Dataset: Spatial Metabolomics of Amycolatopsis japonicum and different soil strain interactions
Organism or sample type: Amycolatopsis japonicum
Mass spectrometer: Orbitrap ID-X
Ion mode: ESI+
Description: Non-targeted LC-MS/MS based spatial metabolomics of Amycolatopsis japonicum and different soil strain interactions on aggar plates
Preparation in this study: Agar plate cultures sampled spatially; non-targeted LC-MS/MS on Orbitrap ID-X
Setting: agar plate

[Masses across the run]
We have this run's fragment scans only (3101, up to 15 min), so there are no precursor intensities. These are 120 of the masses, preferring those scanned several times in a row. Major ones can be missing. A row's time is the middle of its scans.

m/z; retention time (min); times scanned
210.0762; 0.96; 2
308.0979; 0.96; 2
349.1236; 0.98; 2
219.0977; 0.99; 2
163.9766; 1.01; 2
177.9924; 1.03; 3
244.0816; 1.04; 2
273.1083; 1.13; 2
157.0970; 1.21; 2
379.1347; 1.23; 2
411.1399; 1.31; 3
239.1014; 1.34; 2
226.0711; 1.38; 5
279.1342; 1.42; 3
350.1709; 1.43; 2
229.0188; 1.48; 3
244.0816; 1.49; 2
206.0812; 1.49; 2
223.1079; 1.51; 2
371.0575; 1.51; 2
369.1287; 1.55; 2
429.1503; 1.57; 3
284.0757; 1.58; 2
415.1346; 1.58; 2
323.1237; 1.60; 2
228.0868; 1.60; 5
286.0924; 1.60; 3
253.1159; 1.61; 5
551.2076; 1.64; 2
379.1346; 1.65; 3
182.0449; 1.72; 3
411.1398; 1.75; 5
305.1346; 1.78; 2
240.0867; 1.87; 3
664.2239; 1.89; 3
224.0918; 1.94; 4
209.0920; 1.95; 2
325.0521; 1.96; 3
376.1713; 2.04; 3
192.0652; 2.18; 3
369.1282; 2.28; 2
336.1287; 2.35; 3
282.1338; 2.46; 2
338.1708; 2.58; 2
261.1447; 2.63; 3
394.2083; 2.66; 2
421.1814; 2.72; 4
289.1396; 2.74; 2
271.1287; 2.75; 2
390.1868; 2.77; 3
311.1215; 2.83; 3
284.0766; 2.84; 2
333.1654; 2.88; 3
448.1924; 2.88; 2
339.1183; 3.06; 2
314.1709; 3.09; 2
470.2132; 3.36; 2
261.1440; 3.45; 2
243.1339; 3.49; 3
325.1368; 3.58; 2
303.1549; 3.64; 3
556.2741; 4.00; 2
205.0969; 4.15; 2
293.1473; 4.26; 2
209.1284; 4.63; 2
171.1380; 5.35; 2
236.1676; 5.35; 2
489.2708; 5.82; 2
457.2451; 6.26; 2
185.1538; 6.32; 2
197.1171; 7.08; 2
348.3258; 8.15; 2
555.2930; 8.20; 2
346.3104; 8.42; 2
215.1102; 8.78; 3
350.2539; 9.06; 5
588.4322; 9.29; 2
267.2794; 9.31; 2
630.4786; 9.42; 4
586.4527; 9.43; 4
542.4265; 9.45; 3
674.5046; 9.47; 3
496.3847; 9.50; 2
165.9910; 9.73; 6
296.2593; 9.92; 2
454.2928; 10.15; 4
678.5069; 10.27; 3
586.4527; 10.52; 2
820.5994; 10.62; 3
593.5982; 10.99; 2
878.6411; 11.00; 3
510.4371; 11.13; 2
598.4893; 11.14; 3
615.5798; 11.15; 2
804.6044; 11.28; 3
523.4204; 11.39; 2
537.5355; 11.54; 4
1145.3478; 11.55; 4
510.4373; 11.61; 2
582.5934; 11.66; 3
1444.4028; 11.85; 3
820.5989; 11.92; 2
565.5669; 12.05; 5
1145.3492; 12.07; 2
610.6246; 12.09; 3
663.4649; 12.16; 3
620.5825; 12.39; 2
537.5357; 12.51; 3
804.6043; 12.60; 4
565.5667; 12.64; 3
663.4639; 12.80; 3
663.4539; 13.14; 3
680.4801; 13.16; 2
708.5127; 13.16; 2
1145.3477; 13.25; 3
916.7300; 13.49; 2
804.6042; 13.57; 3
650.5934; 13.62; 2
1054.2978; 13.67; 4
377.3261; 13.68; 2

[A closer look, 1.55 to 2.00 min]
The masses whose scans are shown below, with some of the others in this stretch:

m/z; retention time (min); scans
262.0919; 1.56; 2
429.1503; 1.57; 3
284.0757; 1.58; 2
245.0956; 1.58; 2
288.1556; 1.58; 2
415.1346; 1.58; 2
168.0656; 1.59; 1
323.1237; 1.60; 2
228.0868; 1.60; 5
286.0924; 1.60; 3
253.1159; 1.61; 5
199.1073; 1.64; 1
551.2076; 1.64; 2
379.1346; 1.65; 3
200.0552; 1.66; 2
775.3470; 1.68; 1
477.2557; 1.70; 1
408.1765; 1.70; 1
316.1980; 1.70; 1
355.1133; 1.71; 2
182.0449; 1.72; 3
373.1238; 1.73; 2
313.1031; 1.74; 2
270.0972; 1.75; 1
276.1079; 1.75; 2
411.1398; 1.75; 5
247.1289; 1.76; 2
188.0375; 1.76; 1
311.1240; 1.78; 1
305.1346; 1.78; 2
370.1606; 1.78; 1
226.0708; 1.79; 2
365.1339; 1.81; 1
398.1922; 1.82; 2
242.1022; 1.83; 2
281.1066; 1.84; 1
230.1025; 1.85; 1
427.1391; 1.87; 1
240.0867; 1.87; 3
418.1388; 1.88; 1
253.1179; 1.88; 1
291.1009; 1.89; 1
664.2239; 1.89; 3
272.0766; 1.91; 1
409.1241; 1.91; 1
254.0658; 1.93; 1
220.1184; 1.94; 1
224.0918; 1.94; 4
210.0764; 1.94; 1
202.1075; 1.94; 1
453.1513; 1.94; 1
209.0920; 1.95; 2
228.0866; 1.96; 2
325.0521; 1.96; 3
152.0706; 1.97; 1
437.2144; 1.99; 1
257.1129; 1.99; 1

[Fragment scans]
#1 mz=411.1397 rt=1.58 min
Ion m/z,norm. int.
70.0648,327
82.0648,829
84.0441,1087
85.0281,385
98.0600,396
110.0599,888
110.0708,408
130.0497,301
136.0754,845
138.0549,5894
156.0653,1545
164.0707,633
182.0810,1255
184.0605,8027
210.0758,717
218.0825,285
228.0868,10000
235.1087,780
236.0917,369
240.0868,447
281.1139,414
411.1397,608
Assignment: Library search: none. Formula candidates: C18H23N2O9+ 0.75. The first would be C18H22N2O9 as [M+H]+. Assuming C18H23N2O9+: fragment formulas: 240.0868 C11H14NO5+, 228.0868 C10H14NO5+, 210.0758 C10H12NO4+, 184.0605 C8H10NO4+, 182.0810 C9H12NO3+, 164.0707 C9H10NO2+, 156.0653 C7H10NO3+, 138.0549 C7H8NO2+, 136.0754 C8H10NO+, 110.0599 C6H8NO+, 84.0441 C4H6NO+, 82.0648 C5H8N+.

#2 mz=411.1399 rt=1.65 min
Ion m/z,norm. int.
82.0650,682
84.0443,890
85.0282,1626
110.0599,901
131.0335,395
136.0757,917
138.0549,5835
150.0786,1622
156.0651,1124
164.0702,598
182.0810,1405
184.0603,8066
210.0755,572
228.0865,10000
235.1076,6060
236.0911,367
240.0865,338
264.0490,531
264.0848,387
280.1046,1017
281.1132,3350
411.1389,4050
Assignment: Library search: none. Formula candidates: C18H23N2O9+ 0.90. The first would be C18H22N2O9 as [M+H]+. Assuming C18H23N2O9+: assigned ions: 281.1132 C13H17N2O5+, 264.0490 C12H10NO6+, 235.1076 C12H15N2O3+, 228.0865 C10H14NO5+, 210.0755 C10H12NO4+, 184.0603 C8H10NO4+, 182.0810 C9H12NO3+, 164.0702 C9H10NO2+, 156.0651 C7H10NO3+, 138.0549 C7H8NO2+, 136.0757 C8H10NO+, 110.0599 C6H8NO+, 85.0282 C4H5O2+, 84.0443 C4H6NO+, 82.0650 C5H8N+. Precursor loses C6H8O6 to 235.1076.

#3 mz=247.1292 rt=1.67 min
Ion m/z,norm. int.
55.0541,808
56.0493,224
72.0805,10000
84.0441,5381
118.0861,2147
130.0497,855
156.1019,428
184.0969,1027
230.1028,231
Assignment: Composition C10H19N2O5+; not identified further. Class: Carboxylic acids and derivatives.
Assigned peaks:
  m/z 55.0541 C4H7+
  m/z 72.0805 C4H10N+
  m/z 84.0441 C4H6NO+
  m/z 118.0861 C5H12NO2+
  m/z 130.0497 C5H8NO3+
  m/z 156.1019 C8H14NO2+ loss of C2H5NO3
  m/z 184.0969 C9H14NO3+ loss of CH5NO2

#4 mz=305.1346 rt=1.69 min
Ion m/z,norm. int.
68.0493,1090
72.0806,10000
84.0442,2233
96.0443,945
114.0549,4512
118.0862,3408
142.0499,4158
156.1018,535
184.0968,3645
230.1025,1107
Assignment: C12H21N2O7+; most likely C12H20N2O7 as [M+H]+. No structure assigned. Class: Carboxylic acids and derivatives.
Assigned peaks:
  m/z 68.0493 C4H6N+
  m/z 72.0806 C4H10N+
  m/z 84.0442 C4H6NO+
  m/z 96.0443 C5H6NO+
  m/z 114.0549 C5H8NO2+
  m/z 118.0862 C5H12NO2+
  m/z 142.0499 C6H8NO3+
  m/z 156.1018 C8H14NO2+
  m/z 184.0968 C9H14NO3+
  m/z 230.1025 C10H16NO5+ loss of C2H5NO2
Candidates for C12H20N2O7 [M+H]+, with the chance of each:
  CC(C)C(NC(=O)CCC(NCC(=O)O)C(=O)O)C(=O)O (in silico), p=0.09
  CC(C)C(NC(=O)CNC(CCC(=O)O)C(=O)O)C(=O)O, p=0.04
  other, p=0.87

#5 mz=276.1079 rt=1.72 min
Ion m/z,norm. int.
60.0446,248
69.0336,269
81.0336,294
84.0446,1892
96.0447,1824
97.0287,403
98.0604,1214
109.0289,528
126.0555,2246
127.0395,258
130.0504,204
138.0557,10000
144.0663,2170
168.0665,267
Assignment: Likely N-Acetylmuramic Acid, CC(=O)NC1C(O)OC(CO)C(O)C1OC(C)C(=O)O (C11H19NO8, [M+H-H2O]+). Class: Organooxygen compounds.
Assigned peaks:
  m/z 84.0446 C4H6NO+
  m/z 96.0447 C5H6NO+
  m/z 97.0287 C5H5O2+
  m/z 98.0604 C5H8NO+
  m/z 109.0289 C6H5O2+
  m/z 126.0555 C6H8NO2+
  m/z 138.0557 C7H8NO2+
Candidates, with the chance of each:
  N-Acetylmuramic Acid, CC(=O)NC1C(O)OC(CO)C(O)C1OC(C)C(=O)O as [M+H-H2O]+, p=0.76
  CC(O)=NC1C2OCC(O2)C(O)C1OC(C)C(=O)O as [M+H]+, p=0.13
  other, p=0.11

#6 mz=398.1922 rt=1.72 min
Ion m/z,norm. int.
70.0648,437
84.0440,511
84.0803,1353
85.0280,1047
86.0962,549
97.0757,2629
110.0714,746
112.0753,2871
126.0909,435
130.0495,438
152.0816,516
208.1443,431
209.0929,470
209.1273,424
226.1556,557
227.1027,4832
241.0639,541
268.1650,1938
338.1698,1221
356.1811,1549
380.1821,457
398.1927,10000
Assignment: Tentative composition C18H28N3O7+.
Assigned peaks:
  m/z 70.0648 C4H8N+
  m/z 84.0440 C4H6NO+
  m/z 84.0803 C5H10N+
  m/z 85.0280 C4H5O2+
  m/z 86.0962 C5H12N+
  m/z 97.0757 C5H9N2+
  m/z 110.0714 C5H8N3+
  m/z 112.0753 C6H10NO+
  m/z 126.0909 C7H12NO+
  m/z 130.0495 C5H8NO3+
  m/z 152.0816 C7H10N3O+
  m/z 208.1443 C11H18N3O+
  m/z 209.1273 C11H17N2O2+
  m/z 226.1556 C11H20N3O2+
  m/z 227.1027 C10H15N2O4+
  m/z 268.1650 C13H22N3O3+
  m/z 338.1698 C16H24N3O5+ loss of C2H4O2
  m/z 356.1811 C16H26N3O6+ loss of C2H2O
  m/z 380.1821 C18H26N3O6+ loss of H2O
  m/z 398.1927 C18H28N3O7+ precursor

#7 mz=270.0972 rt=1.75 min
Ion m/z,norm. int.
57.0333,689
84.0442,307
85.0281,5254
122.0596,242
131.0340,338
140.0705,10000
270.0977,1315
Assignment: C12H16NO6+; most likely C12H15NO6 as [M+H]+. No structure assigned. Class: Carboxylic acids and derivatives.
Assigned peaks:
  m/z 57.0333 C3H5O+
  m/z 85.0281 C4H5O2+
  m/z 140.0705 C7H10NO2+
  m/z 270.0977 C12H16NO6+ precursor

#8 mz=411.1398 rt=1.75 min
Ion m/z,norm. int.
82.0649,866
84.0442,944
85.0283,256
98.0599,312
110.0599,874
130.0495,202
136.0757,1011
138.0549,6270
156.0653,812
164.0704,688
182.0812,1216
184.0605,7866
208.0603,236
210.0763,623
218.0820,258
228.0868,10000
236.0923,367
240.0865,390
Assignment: Level 4: C18H22N2O9 | [M+H]+.
Assigned peaks:
  m/z 82.0649 C5H8N+
  m/z 84.0442 C4H6NO+
  m/z 110.0599 C6H8NO+
  m/z 136.0757 C8H10NO+
  m/z 138.0549 C7H8NO2+
  m/z 156.0653 C7H10NO3+
  m/z 164.0704 C9H10NO2+
  m/z 182.0812 C9H12NO3+
  m/z 184.0605 C8H10NO4+
  m/z 210.0763 C10H12NO4+
  m/z 228.0868 C10H14NO5+

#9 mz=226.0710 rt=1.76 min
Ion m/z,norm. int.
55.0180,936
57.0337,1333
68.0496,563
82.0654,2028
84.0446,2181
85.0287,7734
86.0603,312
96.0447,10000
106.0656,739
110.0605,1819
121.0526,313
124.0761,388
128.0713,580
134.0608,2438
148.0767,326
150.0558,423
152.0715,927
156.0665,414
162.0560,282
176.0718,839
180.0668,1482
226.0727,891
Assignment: Composition C10H12NO5+; not identified further.
Assigned peaks:
  m/z 55.0180 C3H3O+
  m/z 57.0337 C3H5O+
  m/z 68.0496 C4H6N+
  m/z 82.0654 C5H8N+
  m/z 84.0446 C4H6NO+
  m/z 85.0287 C4H5O2+
  m/z 96.0447 C5H6NO+
  m/z 106.0656 C7H8N+
  m/z 110.0605 C6H8NO+
  m/z 128.0713 C6H10NO2+ loss of C4H2O3
  m/z 134.0608 C8H8NO+ loss of C2H4O4
  m/z 226.0727 C10H12NO5+ precursor

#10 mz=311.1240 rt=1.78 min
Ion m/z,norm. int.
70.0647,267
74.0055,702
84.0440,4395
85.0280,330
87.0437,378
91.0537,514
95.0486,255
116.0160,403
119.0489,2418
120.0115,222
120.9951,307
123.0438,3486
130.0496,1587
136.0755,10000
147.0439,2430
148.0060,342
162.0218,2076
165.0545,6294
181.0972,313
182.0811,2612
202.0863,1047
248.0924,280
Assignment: Putatively Glutamyltyrosine (C14H18N2O6, [M+H]+): NC(CCC(=O)NC(Cc1ccc(O)cc1)C(=O)O)C(=O)O. (Organic acids and derivatives / Carboxylic acids and derivatives).
Assigned peaks:
  m/z 84.0440 C4H6NO+
  m/z 91.0537 C7H7+ benzyl/tropylium
  m/z 95.0486 C6H7O+
  m/z 119.0489 C8H7O+
  m/z 123.0438 C7H7O2+
  m/z 130.0496 C5H8NO3+
  m/z 136.0755 C8H10NO+ tyrosine immonium
  m/z 147.0439 C9H7O2+
  m/z 165.0545 C9H9O3+
  m/z 182.0811 C9H12NO3+
  m/z 202.0863 C12H12NO2+

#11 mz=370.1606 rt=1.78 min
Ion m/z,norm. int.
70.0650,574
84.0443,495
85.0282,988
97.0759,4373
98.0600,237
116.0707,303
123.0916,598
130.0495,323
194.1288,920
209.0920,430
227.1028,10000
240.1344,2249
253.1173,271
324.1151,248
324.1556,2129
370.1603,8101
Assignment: Tentative composition C16H24N3O7+. Class: Carboxylic acids and derivatives.
Assigned peaks:
  m/z 70.0650 C4H8N+
  m/z 84.0443 C4H6NO+
  m/z 85.0282 C4H5O2+
  m/z 97.0759 C5H9N2+
  m/z 123.0916 C7H11N2+
  m/z 194.1288 C10H16N3O+
  m/z 209.0920 C10H13N2O3+
  m/z 227.1028 C10H15N2O4+
  m/z 240.1344 C11H18N3O3+
  m/z 324.1556 C15H22N3O5+ loss of CH2O2
  m/z 370.1603 C16H24N3O7+ precursor

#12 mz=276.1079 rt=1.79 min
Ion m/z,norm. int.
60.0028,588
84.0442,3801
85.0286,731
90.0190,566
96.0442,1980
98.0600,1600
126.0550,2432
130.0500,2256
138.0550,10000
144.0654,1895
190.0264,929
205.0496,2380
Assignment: Likely N-Acetylmuramic Acid, CC(=O)NC1C(O)OC(CO)C(O)C1OC(C)C(=O)O (C11H19NO8, [M+H-H2O]+). Class: Organooxygen compounds.
Assigned peaks:
  m/z 84.0442 C4H6NO+
  m/z 85.0286 C4H5O2+
  m/z 90.0190 C2H4NO3+
  m/z 96.0442 C5H6NO+
  m/z 98.0600 C5H8NO+
  m/z 126.0550 C6H8NO2+
  m/z 130.0500 C5H8NO3+
  m/z 138.0550 C7H8NO2+
  m/z 144.0654 C6H10NO3+
  m/z 205.0496 C11H9O4+
Candidates, with the chance of each:
  N-Acetylmuramic Acid, CC(=O)NC1C(O)OC(CO)C(O)C1OC(C)C(=O)O as [M+H-H2O]+, p=0.72
  CC(O)=NC1C2OCC(O2)C(O)C1OC(C)C(=O)O as [M+H]+, p=0.13
  other, p=0.15

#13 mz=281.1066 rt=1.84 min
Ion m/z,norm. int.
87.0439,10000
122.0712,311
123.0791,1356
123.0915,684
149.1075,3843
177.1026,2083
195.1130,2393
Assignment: Best formula C12H16N4O2S as [M+H]+; not identified further.
Assigned peaks:
  m/z 87.0439 C4H7O2+
  m/z 123.0791 C6H9N3+•
  m/z 123.0915 C7H11N2+
  m/z 149.1075 C9H13N2+
  m/z 177.1026 C10H13N2O+
  m/z 195.1130 C10H15N2O2+ loss of C2H2N2S

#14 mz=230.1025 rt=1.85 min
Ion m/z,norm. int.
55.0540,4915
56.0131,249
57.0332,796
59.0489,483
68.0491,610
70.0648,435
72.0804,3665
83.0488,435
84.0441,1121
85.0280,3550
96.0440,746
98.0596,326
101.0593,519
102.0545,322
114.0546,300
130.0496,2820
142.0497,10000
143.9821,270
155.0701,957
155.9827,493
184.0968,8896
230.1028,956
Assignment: Composition C10H16NO5+; not identified further. May be an in-source fragment.
Assigned peaks:
  m/z 55.0540 C4H7+
  m/z 57.0332 C3H5O+
  m/z 59.0489 C3H7O+
  m/z 68.0491 C4H6N+
  m/z 70.0648 C4H8N+
  m/z 72.0804 C4H10N+
  m/z 83.0488 C5H7O+
  m/z 84.0441 C4H6NO+
  m/z 85.0280 C4H5O2+
  m/z 96.0440 C5H6NO+
  m/z 101.0593 C5H9O2+
  m/z 130.0496 C5H8NO3+
  m/z 142.0497 C6H8NO3+ loss of C4H8O2
  m/z 155.0701 C8H11O3+ loss of C2H5NO2
  m/z 184.0968 C9H14NO3+ loss of CH2O2
  m/z 230.1028 C10H16NO5+ precursor

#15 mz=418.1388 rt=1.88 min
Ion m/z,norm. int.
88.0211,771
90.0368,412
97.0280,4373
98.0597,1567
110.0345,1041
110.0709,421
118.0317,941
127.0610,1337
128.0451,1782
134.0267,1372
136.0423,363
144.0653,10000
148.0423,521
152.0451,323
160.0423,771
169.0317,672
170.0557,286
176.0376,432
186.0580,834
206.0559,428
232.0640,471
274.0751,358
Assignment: C15H24N5O7S+; most likely C15H23N5O7S as [M+H]+. No structure assigned.
Assigned peaks:
  m/z 88.0211 C3H6NS+
  m/z 90.0368 C3H8NS+
  m/z 97.0280 C5H5O2+
  m/z 98.0597 C5H8NO+
  m/z 110.0345 C4H4N3O+
  m/z 110.0709 C5H8N3+
  m/z 118.0317 C4H8NOS+
  m/z 127.0610 C4H7N4O+
  m/z 128.0451 C4H6N3O2+
  m/z 134.0267 C4H8NO2S+
  m/z 144.0653 C6H10NO3+
  m/z 148.0423 C5H10NO2S+
  m/z 160.0423 C6H10NO2S+
  m/z 169.0317 C8H9O2S+
  m/z 176.0376 C6H10NO3S+
  m/z 186.0580 C8H12NO2S+
  m/z 206.0559 C9H8N3O3+
  m/z 232.0640 C9H14NO4S+
Candidates for C15H23N5O7S [M+H]+, with the chance of each:
  CC(=O)NC(CCSCC1OC(n2cnc(C(N)=O)c2N)C(O)C1O)C(=O)O (in silico), p=0.19
  other, p=0.81

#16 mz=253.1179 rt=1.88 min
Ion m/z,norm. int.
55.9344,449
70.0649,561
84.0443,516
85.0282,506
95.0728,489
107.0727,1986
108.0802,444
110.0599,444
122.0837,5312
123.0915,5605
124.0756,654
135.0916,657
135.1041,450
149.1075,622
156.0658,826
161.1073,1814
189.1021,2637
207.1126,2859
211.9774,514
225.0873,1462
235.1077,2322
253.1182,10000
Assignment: Composition C12H17N2O4+; not identified further. Class: Carboxylic acids and derivatives.
Assigned peaks:
  m/z 70.0649 C4H8N+
  m/z 84.0443 C4H6NO+
  m/z 85.0282 C4H5O2+
  m/z 107.0727 C7H9N+•
  m/z 108.0802 C7H10N+
  m/z 110.0599 C6H8NO+
  m/z 122.0837 C7H10N2+•
  m/z 123.0915 C7H11N2+
  m/z 124.0756 C7H10NO+
  m/z 135.0916 C8H11N2+
  m/z 149.1075 C9H13N2+
  m/z 156.0658 C7H10NO3+ loss of C5H7NO
  m/z 161.1073 C10H13N2+ loss of C2H4O4
  m/z 189.1021 C11H13N2O+ loss of CH2O2 + H2O
  m/z 207.1126 C11H15N2O2+ loss of CH2O2
  m/z 225.0873 C10H13N2O4+ loss of C2H4
  m/z 235.1077 C12H15N2O3+ loss of H2O
  m/z 253.1182 C12H17N2O4+ precursor

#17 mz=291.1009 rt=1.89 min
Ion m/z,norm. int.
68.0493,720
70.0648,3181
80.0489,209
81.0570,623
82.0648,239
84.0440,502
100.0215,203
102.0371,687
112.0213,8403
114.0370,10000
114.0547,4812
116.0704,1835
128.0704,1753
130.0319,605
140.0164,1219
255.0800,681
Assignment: C11H19N2O5S+; most likely C11H18N2O5S as [M+H]+. No structure assigned. Class: Carboxylic acids and derivatives.
Assigned peaks:
  m/z 68.0493 C4H6N+
  m/z 70.0648 C4H8N+
  m/z 84.0440 C4H6NO+
  m/z 102.0371 C4H8NS+
  m/z 112.0213 C5H6NS+
  m/z 114.0370 C5H8NS+
  m/z 114.0547 C5H8NO2+
  m/z 116.0704 C5H10NO2+
  m/z 128.0704 C6H10NO2+
  m/z 130.0319 C5H8NOS+
  m/z 140.0164 C6H6NOS+
  m/z 255.0800 C11H15N2O3S+ loss of 2 H2O

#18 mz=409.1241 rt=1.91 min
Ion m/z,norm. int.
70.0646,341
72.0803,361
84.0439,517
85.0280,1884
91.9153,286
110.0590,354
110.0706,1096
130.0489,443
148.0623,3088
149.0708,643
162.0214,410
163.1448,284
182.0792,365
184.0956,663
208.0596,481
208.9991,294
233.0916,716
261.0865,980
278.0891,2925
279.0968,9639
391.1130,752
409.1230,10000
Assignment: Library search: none. No confident formula. Low-mass fragments fit 110.0706 C5H8N3+, 85.0280 C4H5O2+, 84.0439 C4H6NO+.

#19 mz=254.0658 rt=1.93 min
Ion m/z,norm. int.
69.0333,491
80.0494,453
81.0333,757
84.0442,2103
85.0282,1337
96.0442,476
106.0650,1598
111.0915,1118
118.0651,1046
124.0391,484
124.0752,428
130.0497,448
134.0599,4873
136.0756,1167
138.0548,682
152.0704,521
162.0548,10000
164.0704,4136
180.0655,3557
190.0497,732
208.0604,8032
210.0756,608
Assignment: Composition C11H12NO6+; not identified further. Class: Carboxylic acids and derivatives.
Assigned peaks:
  m/z 69.0333 C4H5O+
  m/z 80.0494 C5H6N+
  m/z 81.0333 C5H5O+
  m/z 84.0442 C4H6NO+
  m/z 85.0282 C4H5O2+
  m/z 96.0442 C5H6NO+
  m/z 106.0650 C7H8N+
  m/z 118.0651 C8H8N+
  m/z 124.0391 C6H6NO2+
  m/z 124.0752 C7H10NO+
  m/z 130.0497 C5H8NO3+
  m/z 134.0599 C8H8NO+
  m/z 136.0756 C8H10NO+
  m/z 138.0548 C7H8NO2+
  m/z 152.0704 C8H10NO2+
  m/z 162.0548 C9H8NO2+ loss of C2H4O4
  m/z 164.0704 C9H10NO2+ loss of C2H2O4
  m/z 180.0655 C9H10NO3+ loss of C2H2O3
  m/z 190.0497 C10H8NO3+ loss of CH2O2 + H2O
  m/z 208.0604 C10H10NO4+ loss of CH2O2
  m/z 210.0756 C10H12NO4+ loss of CO2

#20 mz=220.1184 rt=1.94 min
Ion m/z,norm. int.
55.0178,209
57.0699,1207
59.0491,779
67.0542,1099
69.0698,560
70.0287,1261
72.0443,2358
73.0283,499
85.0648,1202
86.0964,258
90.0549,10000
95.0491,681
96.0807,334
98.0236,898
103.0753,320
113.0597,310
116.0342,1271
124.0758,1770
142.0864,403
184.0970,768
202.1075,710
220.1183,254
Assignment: [M+H]+ of pantothenic acid (C9H17NO5); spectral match. CC(C)(CO)C(O)C(=O)NCCC(=O)O. Belongs to Organic oxygen compounds / Organooxygen compounds.
Assigned peaks:
  m/z 55.0178 C3H3O+
  m/z 57.0699 C4H9+
  m/z 59.0491 C3H7O+
  m/z 67.0542 C5H7+
  m/z 69.0698 C5H9+
  m/z 70.0287 C3H4NO+
  m/z 72.0443 C3H6NO+
  m/z 73.0283 C3H5O2+
  m/z 85.0648 C5H9O+
  m/z 86.0964 C5H12N+
  m/z 90.0549 C3H8NO2+
  m/z 95.0491 C6H7O+
  m/z 96.0807 C6H10N+
  m/z 98.0236 C4H4NO2+
  m/z 103.0753 C5H11O2+
  m/z 113.0597 C6H9O2+
  m/z 116.0342 C4H6NO3+
  m/z 124.0758 C7H10NO+
  m/z 142.0864 C7H12NO2+ loss of C2H6O3
  m/z 184.0970 C9H14NO3+ loss of 2 H2O
  m/z 202.1075 C9H16NO4+ loss of H2O
  m/z 220.1183 C9H18NO5+ precursor

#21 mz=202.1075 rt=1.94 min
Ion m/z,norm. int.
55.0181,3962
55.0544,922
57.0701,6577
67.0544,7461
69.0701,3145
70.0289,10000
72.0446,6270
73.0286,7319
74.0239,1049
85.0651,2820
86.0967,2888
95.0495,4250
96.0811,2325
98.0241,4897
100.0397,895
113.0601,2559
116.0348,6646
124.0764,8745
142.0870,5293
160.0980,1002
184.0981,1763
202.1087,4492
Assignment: Elutes with scan 20, and the two masses fit one molecule, C9H17NO5, as [M+H]+ there and [M+H-H2O]+ here. So this ion is probably C9H16NO4+.
Assigned peaks:
  m/z 55.0181 C3H3O+
  m/z 55.0544 C4H7+
  m/z 57.0701 C4H9+
  m/z 67.0544 C5H7+
  m/z 69.0701 C5H9+
  m/z 70.0289 C3H4NO+
  m/z 72.0446 C3H6NO+
  m/z 73.0286 C3H5O2+
  m/z 74.0239 C2H4NO2+
  m/z 85.0651 C5H9O+
  m/z 86.0967 C5H12N+
  m/z 95.0495 C6H7O+
  m/z 96.0811 C6H10N+
  m/z 98.0241 C4H4NO2+
  m/z 100.0397 C4H6NO2+
  m/z 113.0601 C6H9O2+ loss of C3H7NO2
  m/z 116.0348 C4H6NO3+ loss of C5H10O
  m/z 124.0764 C7H10NO+ loss of C2H6O3
  m/z 142.0870 C7H12NO2+ loss of C2H4O2
  m/z 202.1087 C9H16NO4+ precursor
Candidates for C9H17NO5 [M+H-H2O]+, with the chance of each:
  pantothenic acid, CC(C)(CO)C(O)C(=O)NCCC(=O)O, p=0.23
  3-[(2,5-dihydroxy-4-methylpentanoyl)amino]propanoic acid, CC(CO)CC(O)C(=O)NCCC(=O)O, p=0.04
  other, p=0.73

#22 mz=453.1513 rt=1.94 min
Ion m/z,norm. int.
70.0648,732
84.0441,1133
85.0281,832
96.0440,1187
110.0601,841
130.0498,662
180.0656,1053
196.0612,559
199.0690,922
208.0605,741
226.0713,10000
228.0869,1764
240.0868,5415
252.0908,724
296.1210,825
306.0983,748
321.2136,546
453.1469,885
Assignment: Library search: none. No confident formula. Low-mass fragments fit 130.0498 C5H8NO3+, 110.0601 C6H8NO+, 96.0440 C5H6NO+, 85.0281 C4H5O2+, 84.0441 C4H6NO+, 70.0648 C4H8N+.

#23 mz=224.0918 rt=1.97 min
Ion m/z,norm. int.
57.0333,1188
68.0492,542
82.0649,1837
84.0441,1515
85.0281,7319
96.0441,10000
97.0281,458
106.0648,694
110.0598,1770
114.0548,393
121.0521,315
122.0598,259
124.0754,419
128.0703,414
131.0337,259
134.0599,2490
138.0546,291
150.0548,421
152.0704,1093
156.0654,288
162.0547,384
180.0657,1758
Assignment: Composition C11H14NO4+; not identified further.
Assigned peaks:
  m/z 57.0333 C3H5O+
  m/z 68.0492 C4H6N+
  m/z 82.0649 C5H8N+
  m/z 84.0441 C4H6NO+
  m/z 85.0281 C4H5O2+
  m/z 96.0441 C5H6NO+
  m/z 97.0281 C5H5O2+
  m/z 106.0648 C7H8N+
  m/z 110.0598 C6H8NO+
  m/z 124.0754 C7H10NO+
  m/z 128.0703 C6H10NO2+ loss of C5H4O2
  m/z 134.0599 C8H8NO+ loss of C3H6O3
  m/z 150.0548 C8H8NO2+ loss of C3H6O2
  m/z 152.0704 C8H10NO2+ loss of C3H4O2
  m/z 180.0657 C9H10NO3+ loss of C2H4O

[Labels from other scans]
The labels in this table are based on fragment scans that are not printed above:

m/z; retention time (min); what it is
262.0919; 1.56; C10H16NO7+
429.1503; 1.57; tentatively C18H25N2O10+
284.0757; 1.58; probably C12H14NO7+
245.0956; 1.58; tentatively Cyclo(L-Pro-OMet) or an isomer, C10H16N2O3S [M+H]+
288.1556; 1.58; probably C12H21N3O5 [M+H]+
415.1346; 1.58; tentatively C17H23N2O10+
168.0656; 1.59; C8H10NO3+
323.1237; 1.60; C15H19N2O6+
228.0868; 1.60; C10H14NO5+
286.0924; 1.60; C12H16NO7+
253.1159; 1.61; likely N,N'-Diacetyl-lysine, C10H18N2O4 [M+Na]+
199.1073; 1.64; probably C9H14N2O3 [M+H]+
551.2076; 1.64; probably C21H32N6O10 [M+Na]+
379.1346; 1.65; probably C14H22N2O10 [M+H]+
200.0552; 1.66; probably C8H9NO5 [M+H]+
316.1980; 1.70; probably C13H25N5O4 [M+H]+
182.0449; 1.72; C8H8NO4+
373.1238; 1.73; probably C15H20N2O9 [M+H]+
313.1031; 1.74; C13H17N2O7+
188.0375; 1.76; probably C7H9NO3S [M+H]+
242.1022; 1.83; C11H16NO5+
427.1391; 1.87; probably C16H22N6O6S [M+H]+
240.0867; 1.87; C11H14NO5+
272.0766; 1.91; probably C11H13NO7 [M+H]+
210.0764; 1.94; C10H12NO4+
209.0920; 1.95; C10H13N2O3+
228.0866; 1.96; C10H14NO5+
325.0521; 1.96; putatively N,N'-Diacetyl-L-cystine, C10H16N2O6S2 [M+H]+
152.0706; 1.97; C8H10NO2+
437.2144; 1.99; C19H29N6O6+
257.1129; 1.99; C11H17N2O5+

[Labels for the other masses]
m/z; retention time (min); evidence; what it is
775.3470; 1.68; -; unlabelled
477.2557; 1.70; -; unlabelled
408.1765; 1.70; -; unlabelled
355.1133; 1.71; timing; probably [M+H-H2O]+ of the molecule that gives 373.1238 (C15H20N2O9)
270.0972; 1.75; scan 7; probably C12H15NO6 [M+H]+
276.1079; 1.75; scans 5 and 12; likely N-Acetylmuramic Acid, C11H19NO8 [M+H-H2O]+
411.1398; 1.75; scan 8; probably C18H22N2O9 [M+H]+
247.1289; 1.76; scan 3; C10H19N2O5+
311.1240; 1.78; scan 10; putatively Glutamyltyrosine, C14H18N2O6 [M+H]+
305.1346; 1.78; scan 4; probably C12H20N2O7 [M+H]+
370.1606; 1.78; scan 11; tentatively C16H24N3O7+
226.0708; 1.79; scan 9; C10H12NO5+
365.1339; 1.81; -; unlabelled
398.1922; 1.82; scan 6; tentatively C18H28N3O7+
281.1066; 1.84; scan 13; probably C12H16N4O2S [M+H]+
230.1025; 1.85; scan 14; C10H16NO5+
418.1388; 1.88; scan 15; probably C15H23N5O7S [M+H]+
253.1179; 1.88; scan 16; C12H17N2O4+
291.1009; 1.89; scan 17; probably C11H18N2O5S [M+H]+
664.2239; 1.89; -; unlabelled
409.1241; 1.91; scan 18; unlabelled
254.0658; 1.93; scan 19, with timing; probably [M+H-H2O]+ of the molecule that gives 272.0766 (C11H13NO7)
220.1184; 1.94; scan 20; putatively pantothenic acid, C9H17NO5 [M+H]+
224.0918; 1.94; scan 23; C11H14NO4+
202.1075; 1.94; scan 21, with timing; probably [M+H-H2O]+ of the molecule that gives 220.1184 (putatively pantothenic acid)
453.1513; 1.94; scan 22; unlabelled

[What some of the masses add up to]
- At 1.73 min, 2 masses probably come from one molecule, C15H20N2O9: 373.1238 [M+H]+ and 355.1133 [M+H-H2O]+.
- At 1.91 min, 2 masses probably come from one molecule, C11H13NO7: 272.0766 [M+H]+ and 254.0658 [M+H-H2O]+.
- At 1.94 min, 2 masses probably come from one molecule, putatively pantothenic acid (C9H17NO5): 220.1184 [M+H]+ and 202.1075 [M+H-H2O]+.